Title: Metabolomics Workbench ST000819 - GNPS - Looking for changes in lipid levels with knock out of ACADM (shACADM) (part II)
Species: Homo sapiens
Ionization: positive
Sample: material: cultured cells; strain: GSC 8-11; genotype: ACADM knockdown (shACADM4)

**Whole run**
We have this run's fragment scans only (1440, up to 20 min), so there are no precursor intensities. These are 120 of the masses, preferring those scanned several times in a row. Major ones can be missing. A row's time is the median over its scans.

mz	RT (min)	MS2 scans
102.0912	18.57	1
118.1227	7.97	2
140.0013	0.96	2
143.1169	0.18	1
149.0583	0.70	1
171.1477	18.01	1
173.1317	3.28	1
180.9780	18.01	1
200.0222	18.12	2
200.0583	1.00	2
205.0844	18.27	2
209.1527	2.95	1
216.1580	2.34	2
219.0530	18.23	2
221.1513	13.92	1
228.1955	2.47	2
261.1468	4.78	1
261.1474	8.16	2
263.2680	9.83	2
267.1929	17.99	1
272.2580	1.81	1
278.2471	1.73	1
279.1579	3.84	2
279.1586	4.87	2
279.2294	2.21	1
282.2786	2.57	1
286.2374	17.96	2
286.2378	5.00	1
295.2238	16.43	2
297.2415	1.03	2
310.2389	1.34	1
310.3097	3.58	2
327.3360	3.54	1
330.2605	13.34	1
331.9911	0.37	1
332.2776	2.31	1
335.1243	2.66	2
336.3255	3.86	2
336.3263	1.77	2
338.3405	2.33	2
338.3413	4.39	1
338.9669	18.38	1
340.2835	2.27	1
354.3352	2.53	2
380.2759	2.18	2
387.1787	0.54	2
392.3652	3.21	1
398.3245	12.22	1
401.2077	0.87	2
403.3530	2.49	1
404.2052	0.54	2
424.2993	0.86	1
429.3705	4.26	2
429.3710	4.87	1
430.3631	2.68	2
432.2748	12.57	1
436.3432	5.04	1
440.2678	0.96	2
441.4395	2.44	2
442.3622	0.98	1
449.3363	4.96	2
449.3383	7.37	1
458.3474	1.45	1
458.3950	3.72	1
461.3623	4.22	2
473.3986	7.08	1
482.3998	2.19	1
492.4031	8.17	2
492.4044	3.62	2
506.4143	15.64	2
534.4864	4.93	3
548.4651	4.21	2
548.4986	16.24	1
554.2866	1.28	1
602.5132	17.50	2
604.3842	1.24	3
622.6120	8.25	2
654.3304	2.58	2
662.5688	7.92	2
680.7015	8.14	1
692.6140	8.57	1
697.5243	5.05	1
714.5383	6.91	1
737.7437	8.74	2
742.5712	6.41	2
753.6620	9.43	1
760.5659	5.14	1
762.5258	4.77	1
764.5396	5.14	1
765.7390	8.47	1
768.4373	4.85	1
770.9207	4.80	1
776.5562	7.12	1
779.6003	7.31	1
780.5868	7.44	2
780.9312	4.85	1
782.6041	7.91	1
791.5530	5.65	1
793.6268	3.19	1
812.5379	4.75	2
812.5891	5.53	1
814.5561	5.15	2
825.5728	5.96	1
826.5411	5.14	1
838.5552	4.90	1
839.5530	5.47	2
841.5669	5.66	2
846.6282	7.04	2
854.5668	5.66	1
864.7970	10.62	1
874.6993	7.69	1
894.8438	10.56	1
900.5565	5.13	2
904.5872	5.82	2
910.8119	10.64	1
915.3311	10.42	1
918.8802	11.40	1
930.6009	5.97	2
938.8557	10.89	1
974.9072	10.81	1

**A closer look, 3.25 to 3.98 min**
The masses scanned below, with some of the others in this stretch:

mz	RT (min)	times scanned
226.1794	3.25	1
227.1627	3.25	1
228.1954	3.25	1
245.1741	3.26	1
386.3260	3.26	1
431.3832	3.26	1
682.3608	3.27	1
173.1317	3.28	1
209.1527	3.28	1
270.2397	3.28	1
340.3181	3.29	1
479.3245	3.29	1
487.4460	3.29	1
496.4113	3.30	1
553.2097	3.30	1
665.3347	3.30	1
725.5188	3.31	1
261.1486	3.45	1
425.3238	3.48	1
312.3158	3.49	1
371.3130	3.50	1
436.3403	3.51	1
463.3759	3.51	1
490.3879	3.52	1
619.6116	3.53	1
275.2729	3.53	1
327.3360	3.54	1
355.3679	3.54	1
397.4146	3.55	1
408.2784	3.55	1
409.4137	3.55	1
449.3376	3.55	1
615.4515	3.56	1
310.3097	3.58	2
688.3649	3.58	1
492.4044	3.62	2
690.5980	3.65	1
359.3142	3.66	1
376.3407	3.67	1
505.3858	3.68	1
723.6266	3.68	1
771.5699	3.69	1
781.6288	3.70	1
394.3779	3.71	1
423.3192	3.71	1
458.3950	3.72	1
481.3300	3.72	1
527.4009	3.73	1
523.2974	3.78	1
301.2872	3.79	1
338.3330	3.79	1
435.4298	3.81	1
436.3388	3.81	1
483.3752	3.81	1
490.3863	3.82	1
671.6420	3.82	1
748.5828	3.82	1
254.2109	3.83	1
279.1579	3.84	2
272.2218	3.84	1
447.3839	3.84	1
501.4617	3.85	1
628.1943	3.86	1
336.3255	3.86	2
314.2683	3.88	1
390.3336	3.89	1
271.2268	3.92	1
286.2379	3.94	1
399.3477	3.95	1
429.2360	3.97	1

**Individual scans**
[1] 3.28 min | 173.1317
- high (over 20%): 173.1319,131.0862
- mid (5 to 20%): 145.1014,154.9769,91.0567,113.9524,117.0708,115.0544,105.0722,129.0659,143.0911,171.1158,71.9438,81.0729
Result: Ion formula probably C13H17+. This scan alone may not settle the call. Estimated probability 0.90.
Peaks:
115.0544 C9H7+
131.0862 C10H11+
145.1014 C11H13+
173.1319 C13H17+ (precursor)

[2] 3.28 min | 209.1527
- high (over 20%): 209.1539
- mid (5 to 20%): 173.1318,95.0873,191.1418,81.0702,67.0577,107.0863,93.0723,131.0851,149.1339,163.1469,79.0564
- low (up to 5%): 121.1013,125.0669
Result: The ion is C13H21O2+. This scan alone may not settle the call.

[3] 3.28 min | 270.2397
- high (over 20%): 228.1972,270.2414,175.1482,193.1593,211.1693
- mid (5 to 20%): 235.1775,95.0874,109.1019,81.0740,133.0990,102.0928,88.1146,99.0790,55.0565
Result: Ion formula probably C16H32NO2+. This scan alone may not settle the call.

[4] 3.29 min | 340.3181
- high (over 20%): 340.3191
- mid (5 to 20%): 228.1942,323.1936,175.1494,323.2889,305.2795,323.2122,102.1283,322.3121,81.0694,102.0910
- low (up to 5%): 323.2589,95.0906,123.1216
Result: The ion is C21H42NO2+. This scan alone may not settle the call.

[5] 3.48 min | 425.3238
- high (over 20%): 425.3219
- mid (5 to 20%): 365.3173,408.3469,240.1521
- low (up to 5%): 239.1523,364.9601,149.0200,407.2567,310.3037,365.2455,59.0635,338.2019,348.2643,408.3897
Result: Ion formula probably C23H46NaO5+. This ion alone may not settle the call.

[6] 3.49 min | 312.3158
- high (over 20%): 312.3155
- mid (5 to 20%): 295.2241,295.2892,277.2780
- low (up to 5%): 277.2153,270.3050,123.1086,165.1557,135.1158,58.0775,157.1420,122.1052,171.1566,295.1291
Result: Ion formula probably C20H40NO+. What was isolated is the M+2 isotope of that ion.

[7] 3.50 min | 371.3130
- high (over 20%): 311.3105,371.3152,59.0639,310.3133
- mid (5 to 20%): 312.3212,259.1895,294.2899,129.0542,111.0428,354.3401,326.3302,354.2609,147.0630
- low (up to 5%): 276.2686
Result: Ion formula probably C22H43O4+. The call may need more than this one scan.

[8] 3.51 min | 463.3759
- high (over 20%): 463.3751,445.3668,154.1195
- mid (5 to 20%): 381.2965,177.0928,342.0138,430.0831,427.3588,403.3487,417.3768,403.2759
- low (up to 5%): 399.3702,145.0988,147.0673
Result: Ion formula probably C29H51O4+.

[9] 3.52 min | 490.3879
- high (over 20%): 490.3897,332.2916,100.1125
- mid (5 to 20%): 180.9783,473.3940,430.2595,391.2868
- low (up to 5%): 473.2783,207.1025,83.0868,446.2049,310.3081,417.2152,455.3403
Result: Ion C30H52NO4+, likely [M+H]+ of C30H51NO4; structure open. This scan alone may not settle the call. Estimated probability 0.76.
Peaks:
100.1125 C6H14N+
207.1025 C12H15O3+
490.3897 C30H52NO4+ (precursor)

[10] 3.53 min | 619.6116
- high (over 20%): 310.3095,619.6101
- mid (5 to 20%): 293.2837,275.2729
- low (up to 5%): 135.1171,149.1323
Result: The ion is C40H79N2O2+. Estimated probability 0.95.
Peaks:
275.2729 C20H35+
293.2837 C20H37O+
310.3095 C20H40NO+
619.6101 C40H79N2O2+ (precursor)

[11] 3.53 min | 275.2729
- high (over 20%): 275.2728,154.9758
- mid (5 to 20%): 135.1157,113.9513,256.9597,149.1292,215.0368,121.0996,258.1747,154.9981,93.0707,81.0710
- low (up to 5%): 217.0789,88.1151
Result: Ion formula probably C20H35+. This ion alone may not settle the call.

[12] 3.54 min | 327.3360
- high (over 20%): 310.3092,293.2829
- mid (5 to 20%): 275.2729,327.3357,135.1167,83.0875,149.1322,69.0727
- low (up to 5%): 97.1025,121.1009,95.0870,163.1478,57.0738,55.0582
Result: Ion C20H43N2O+, likely [M+H]+ of C20H42N2O; structure open. Estimated probability 0.87.
Peaks:
121.1009 C9H13+
135.1167 C10H15+
149.1322 C11H17+
310.3092 C20H40NO+
327.3357 C20H43N2O+ (precursor)

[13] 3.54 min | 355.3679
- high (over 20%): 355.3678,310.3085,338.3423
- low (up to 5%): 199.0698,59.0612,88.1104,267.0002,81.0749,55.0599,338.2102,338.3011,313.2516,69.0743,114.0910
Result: The ion is C22H47N2O+. Estimated probability 0.99.
Peaks:
59.0612 C2H7N2+
310.3085 C20H40NO+
338.3423 C22H44NO+
355.3678 C22H47N2O+ (precursor)

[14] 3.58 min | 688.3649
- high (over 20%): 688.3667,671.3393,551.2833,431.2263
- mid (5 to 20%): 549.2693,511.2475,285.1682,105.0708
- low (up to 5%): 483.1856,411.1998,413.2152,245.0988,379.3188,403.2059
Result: Neutral losses: NH3 to 671.3393. No formula scored well. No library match.

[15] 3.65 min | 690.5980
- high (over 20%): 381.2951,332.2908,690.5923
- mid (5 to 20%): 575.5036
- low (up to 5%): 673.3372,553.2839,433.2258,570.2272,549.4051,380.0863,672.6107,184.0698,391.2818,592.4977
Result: The ion is C41H81NNaO5+. This ion alone may not settle the call. Estimated probability 0.96.
Peaks:
332.2908 C20H39NNaO+
381.2951 C21H42NaO4+
690.5923 C41H81NNaO5+ (precursor)

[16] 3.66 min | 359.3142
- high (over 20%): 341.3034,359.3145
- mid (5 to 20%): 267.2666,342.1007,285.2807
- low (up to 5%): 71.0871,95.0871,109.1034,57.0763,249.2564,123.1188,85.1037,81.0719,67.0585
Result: A weak lead: MG 18:0, C21H42O4, [M+H]+. This scan alone may not settle the call. Estimated probability 0.60.
Peaks:
267.2666 C18H35O+
341.3034 C21H41O3+
359.3145 C21H43O4+ (precursor)

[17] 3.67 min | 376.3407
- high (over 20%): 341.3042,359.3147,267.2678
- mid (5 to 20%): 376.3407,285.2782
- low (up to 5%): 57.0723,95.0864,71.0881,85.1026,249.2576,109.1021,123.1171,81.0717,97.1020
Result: Comes out with scan 16, and together they fit one molecule, C21H42O4, as [M+H]+ there and [M+NH4]+ here. That would make the ion C21H46NO4+.
Peaks:
267.2678 C18H35O+
285.2782 C18H37O2+
341.3042 C21H41O3+
359.3147 C21H43O4+
376.3407 C21H46NO4+ (precursor)

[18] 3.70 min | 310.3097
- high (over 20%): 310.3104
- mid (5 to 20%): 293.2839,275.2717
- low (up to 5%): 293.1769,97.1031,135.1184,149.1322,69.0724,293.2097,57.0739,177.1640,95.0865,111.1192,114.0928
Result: Appears at about the same time as scan 12, and the two masses fit one molecule, C20H42N2O, as [M+H]+ there and [M+H-NH3]+ here. The ion is then C20H40NO+.
Peaks:
149.1322 C11H17+
275.2717 C20H35+
293.2839 C20H37O+
310.3104 C20H40NO+ (precursor)

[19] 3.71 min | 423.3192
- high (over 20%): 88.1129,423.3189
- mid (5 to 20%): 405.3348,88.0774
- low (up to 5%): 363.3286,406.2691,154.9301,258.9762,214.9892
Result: Low-mass fragments fit 88.1129 C5H14N+. Formula candidates: C24H43N2O4+, score 0.19. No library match.

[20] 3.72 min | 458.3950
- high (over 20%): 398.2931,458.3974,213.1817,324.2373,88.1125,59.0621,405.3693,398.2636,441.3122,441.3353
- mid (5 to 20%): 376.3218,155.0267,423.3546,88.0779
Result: Low-mass fragments fit 88.1125 C5H14N+. No formula scored well. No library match.

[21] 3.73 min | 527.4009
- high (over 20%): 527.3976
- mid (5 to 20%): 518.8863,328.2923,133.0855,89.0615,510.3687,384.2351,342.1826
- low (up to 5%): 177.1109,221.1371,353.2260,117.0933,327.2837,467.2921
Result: No formula scored well. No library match.

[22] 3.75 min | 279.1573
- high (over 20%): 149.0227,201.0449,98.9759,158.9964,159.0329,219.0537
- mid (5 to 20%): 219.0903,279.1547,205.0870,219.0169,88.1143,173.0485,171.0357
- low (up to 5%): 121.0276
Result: Likely calcium adduct ion: CaC10H27N2O4+. Estimated probability 0.73.

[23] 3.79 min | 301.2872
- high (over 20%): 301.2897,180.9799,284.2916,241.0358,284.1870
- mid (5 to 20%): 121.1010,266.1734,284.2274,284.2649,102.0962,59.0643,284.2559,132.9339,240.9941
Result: Ion formula probably C22H37+. Possibly formed in the source.

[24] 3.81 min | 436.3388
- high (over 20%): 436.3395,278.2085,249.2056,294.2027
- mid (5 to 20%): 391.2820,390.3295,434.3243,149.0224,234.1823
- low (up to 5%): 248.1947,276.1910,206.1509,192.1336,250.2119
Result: Ion formula probably C26H46NO4+. This scan alone may not settle the call.

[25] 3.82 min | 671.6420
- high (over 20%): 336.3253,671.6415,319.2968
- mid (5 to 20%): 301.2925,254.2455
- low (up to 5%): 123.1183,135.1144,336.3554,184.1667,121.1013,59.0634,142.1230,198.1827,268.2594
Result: A weak lead: FA 22:2 amide, C22H41NO, [2M+H]+. This ion alone may not settle the call. Estimated probability 0.71.
Peaks:
336.3253 C22H42NO+
671.6415 C44H83N2O2+ (precursor)

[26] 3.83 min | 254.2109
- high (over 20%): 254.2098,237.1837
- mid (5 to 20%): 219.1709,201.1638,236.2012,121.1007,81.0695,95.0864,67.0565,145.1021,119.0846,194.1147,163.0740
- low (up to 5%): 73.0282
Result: The ion is C15H28NO2+. Estimated probability 0.99.
Peaks:
73.0282 C3H5O2+
81.0695 C6H9+
95.0864 C7H11+
119.0846 C9H11+
121.1007 C9H13+
201.1638 C15H21+
236.2012 C15H26NO+
237.1837 C15H25O2+
254.2098 C15H28NO2+ (precursor)

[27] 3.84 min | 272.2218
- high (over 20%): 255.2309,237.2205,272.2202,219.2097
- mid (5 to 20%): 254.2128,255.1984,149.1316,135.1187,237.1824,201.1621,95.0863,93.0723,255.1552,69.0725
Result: Ion formula probably C15H30NO3+. This ion alone may not settle the call. Much of the strong signal is not assigned to this ion.

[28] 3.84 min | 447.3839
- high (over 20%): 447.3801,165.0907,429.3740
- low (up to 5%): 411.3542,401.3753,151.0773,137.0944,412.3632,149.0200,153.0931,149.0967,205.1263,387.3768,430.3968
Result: Tentatively Tocopherylquinone, CC1=C(C)C(=O)C(CCC(C)(O)CCCC(C)CCCC(C)CCCC(C)C)=C(C)C1=O or a related isomer (C29H50O3, [M+H]+). Estimated probability 0.54. Class: Prenol lipids.
Peaks:
165.0907 C10H13O2+
401.3753 C28H49O+
429.3740 C29H49O2+
447.3801 C29H51O3+ (precursor)

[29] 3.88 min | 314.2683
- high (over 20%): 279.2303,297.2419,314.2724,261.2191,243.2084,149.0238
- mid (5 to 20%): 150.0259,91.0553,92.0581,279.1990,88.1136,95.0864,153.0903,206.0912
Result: Neutral losses: NH3 to 297.2419. Formula candidates: C18H36NO3+, score 0.90. Top candidate: [M+H]+ of C18H35NO3. If C18H36NO3+: fragment formulas: 297.2419 C18H33O3+, 279.2303 C18H31O2+, 153.0903 C9H13O2+, 95.0864 C7H11+. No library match.

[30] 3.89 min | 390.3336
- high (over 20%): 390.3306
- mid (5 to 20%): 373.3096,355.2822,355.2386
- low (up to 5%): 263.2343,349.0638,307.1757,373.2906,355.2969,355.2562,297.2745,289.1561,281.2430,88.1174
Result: Neutral losses: NH3 to 373.3096, H2O + NH3 to 355.2969. No formula scored well. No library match.

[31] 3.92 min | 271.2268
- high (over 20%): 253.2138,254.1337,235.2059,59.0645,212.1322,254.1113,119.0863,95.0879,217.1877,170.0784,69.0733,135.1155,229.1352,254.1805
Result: Neutral losses: 2 H2O to 235.2059. No formula scored well. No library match.

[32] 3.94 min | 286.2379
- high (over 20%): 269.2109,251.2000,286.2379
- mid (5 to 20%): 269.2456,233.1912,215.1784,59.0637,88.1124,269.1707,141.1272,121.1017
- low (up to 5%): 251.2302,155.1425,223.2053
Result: Ion formula probably C16H32NO3+. Estimated probability 0.80.
Peaks:
88.1124 C5H14N+
121.1017 C9H13+
141.1272 C9H17O+
155.1425 C10H19O+
215.1784 C16H23+
223.2053 C15H27O+
251.2000 C16H27O2+
269.2109 C16H29O3+
286.2379 C16H32NO3+ (precursor)

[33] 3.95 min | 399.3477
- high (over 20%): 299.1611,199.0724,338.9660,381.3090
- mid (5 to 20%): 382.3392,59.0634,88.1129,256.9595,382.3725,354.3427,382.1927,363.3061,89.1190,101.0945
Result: Low-mass fragments fit 88.1129 C5H14N+. No formula scored well. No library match.

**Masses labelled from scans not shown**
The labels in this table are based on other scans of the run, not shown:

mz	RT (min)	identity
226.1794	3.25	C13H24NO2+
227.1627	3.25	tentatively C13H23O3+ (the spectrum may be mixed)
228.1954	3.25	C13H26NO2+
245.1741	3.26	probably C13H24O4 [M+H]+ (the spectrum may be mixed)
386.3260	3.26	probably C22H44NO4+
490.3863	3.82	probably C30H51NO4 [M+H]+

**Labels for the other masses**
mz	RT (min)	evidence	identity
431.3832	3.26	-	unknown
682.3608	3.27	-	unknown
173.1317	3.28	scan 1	tentatively C13H17+
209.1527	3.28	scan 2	probably C13H21O2+
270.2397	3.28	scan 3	tentatively C16H32NO2+
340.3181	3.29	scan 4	probably C21H42NO2+
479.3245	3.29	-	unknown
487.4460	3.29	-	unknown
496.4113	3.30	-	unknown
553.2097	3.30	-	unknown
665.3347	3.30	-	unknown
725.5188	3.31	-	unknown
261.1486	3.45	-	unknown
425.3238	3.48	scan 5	tentatively C23H46NaO5+
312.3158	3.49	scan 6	perhaps an isotope peak of C20H40NO+
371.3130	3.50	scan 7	tentatively C22H43O4+
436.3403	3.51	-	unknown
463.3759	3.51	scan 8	tentatively C29H51O4+
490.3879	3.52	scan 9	probably C30H51NO4 [M+H]+
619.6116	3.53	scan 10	C40H79N2O2+
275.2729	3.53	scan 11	tentatively C20H35+
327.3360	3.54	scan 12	probably C20H42N2O [M+H]+
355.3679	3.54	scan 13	C22H47N2O+
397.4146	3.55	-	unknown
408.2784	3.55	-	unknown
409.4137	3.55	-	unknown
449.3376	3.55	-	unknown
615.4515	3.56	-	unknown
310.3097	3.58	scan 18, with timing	probably [M+H-NH3]+ of the molecule that gives 327.3360 (C20H42N2O)
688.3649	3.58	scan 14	unknown
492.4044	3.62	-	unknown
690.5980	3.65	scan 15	probably C41H81NNaO5+
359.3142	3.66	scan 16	tentatively MG 18:0, C21H42O4 [M+H]+
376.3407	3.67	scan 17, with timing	probably [M+NH4]+ of the molecule that gives 359.3142 (tentatively MG 18:0)
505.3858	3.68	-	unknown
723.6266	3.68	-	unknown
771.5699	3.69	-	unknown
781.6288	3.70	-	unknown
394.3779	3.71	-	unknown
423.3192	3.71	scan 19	unknown
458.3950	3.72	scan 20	unknown
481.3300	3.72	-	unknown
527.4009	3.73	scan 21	unknown
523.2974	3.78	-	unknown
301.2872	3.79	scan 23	tentatively C22H37+
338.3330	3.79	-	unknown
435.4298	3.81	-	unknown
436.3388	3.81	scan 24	tentatively C26H46NO4+
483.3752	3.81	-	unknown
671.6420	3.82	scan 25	tentatively FA 22:2 amide, C22H41NO [2M+H]+, usually a lab contaminant
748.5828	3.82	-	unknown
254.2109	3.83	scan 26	C15H28NO2+
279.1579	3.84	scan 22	probably a calcium adduct ion
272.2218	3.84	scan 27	tentatively C15H30NO3+ (the spectrum may be mixed)
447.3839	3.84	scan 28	tentatively Tocopherylquinone or an isomer, C29H50O3 [M+H]+
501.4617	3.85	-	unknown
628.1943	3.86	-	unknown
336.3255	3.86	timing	probably [M+H]+ of the molecule that gives 671.6420 (tentatively FA 22:2 amide), usually a lab contaminant
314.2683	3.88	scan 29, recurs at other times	unknown (perhaps background, or a peak's tail)
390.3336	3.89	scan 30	unknown
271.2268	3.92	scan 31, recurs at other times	unknown (perhaps background, or a peak's tail)
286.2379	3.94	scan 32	tentatively C16H32NO3+
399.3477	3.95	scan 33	unknown
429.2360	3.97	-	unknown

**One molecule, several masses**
- At 3.54 min, 2 masses probably come from one molecule, C20H42N2O: 327.3360 [M+H]+ and 310.3097 [M+H-NH3]+.
- At 3.66 min, 2 masses probably come from one molecule, tentatively MG 18:0 (C21H42O4): 359.3142 [M+H]+ and 376.3407 [M+NH4]+.
- At 3.82 min, 2 masses probably come from one molecule, tentatively FA 22:2 amide (C22H41NO), usually a lab contaminant: 671.6420 [2M+H]+ and 336.3255 [M+H]+.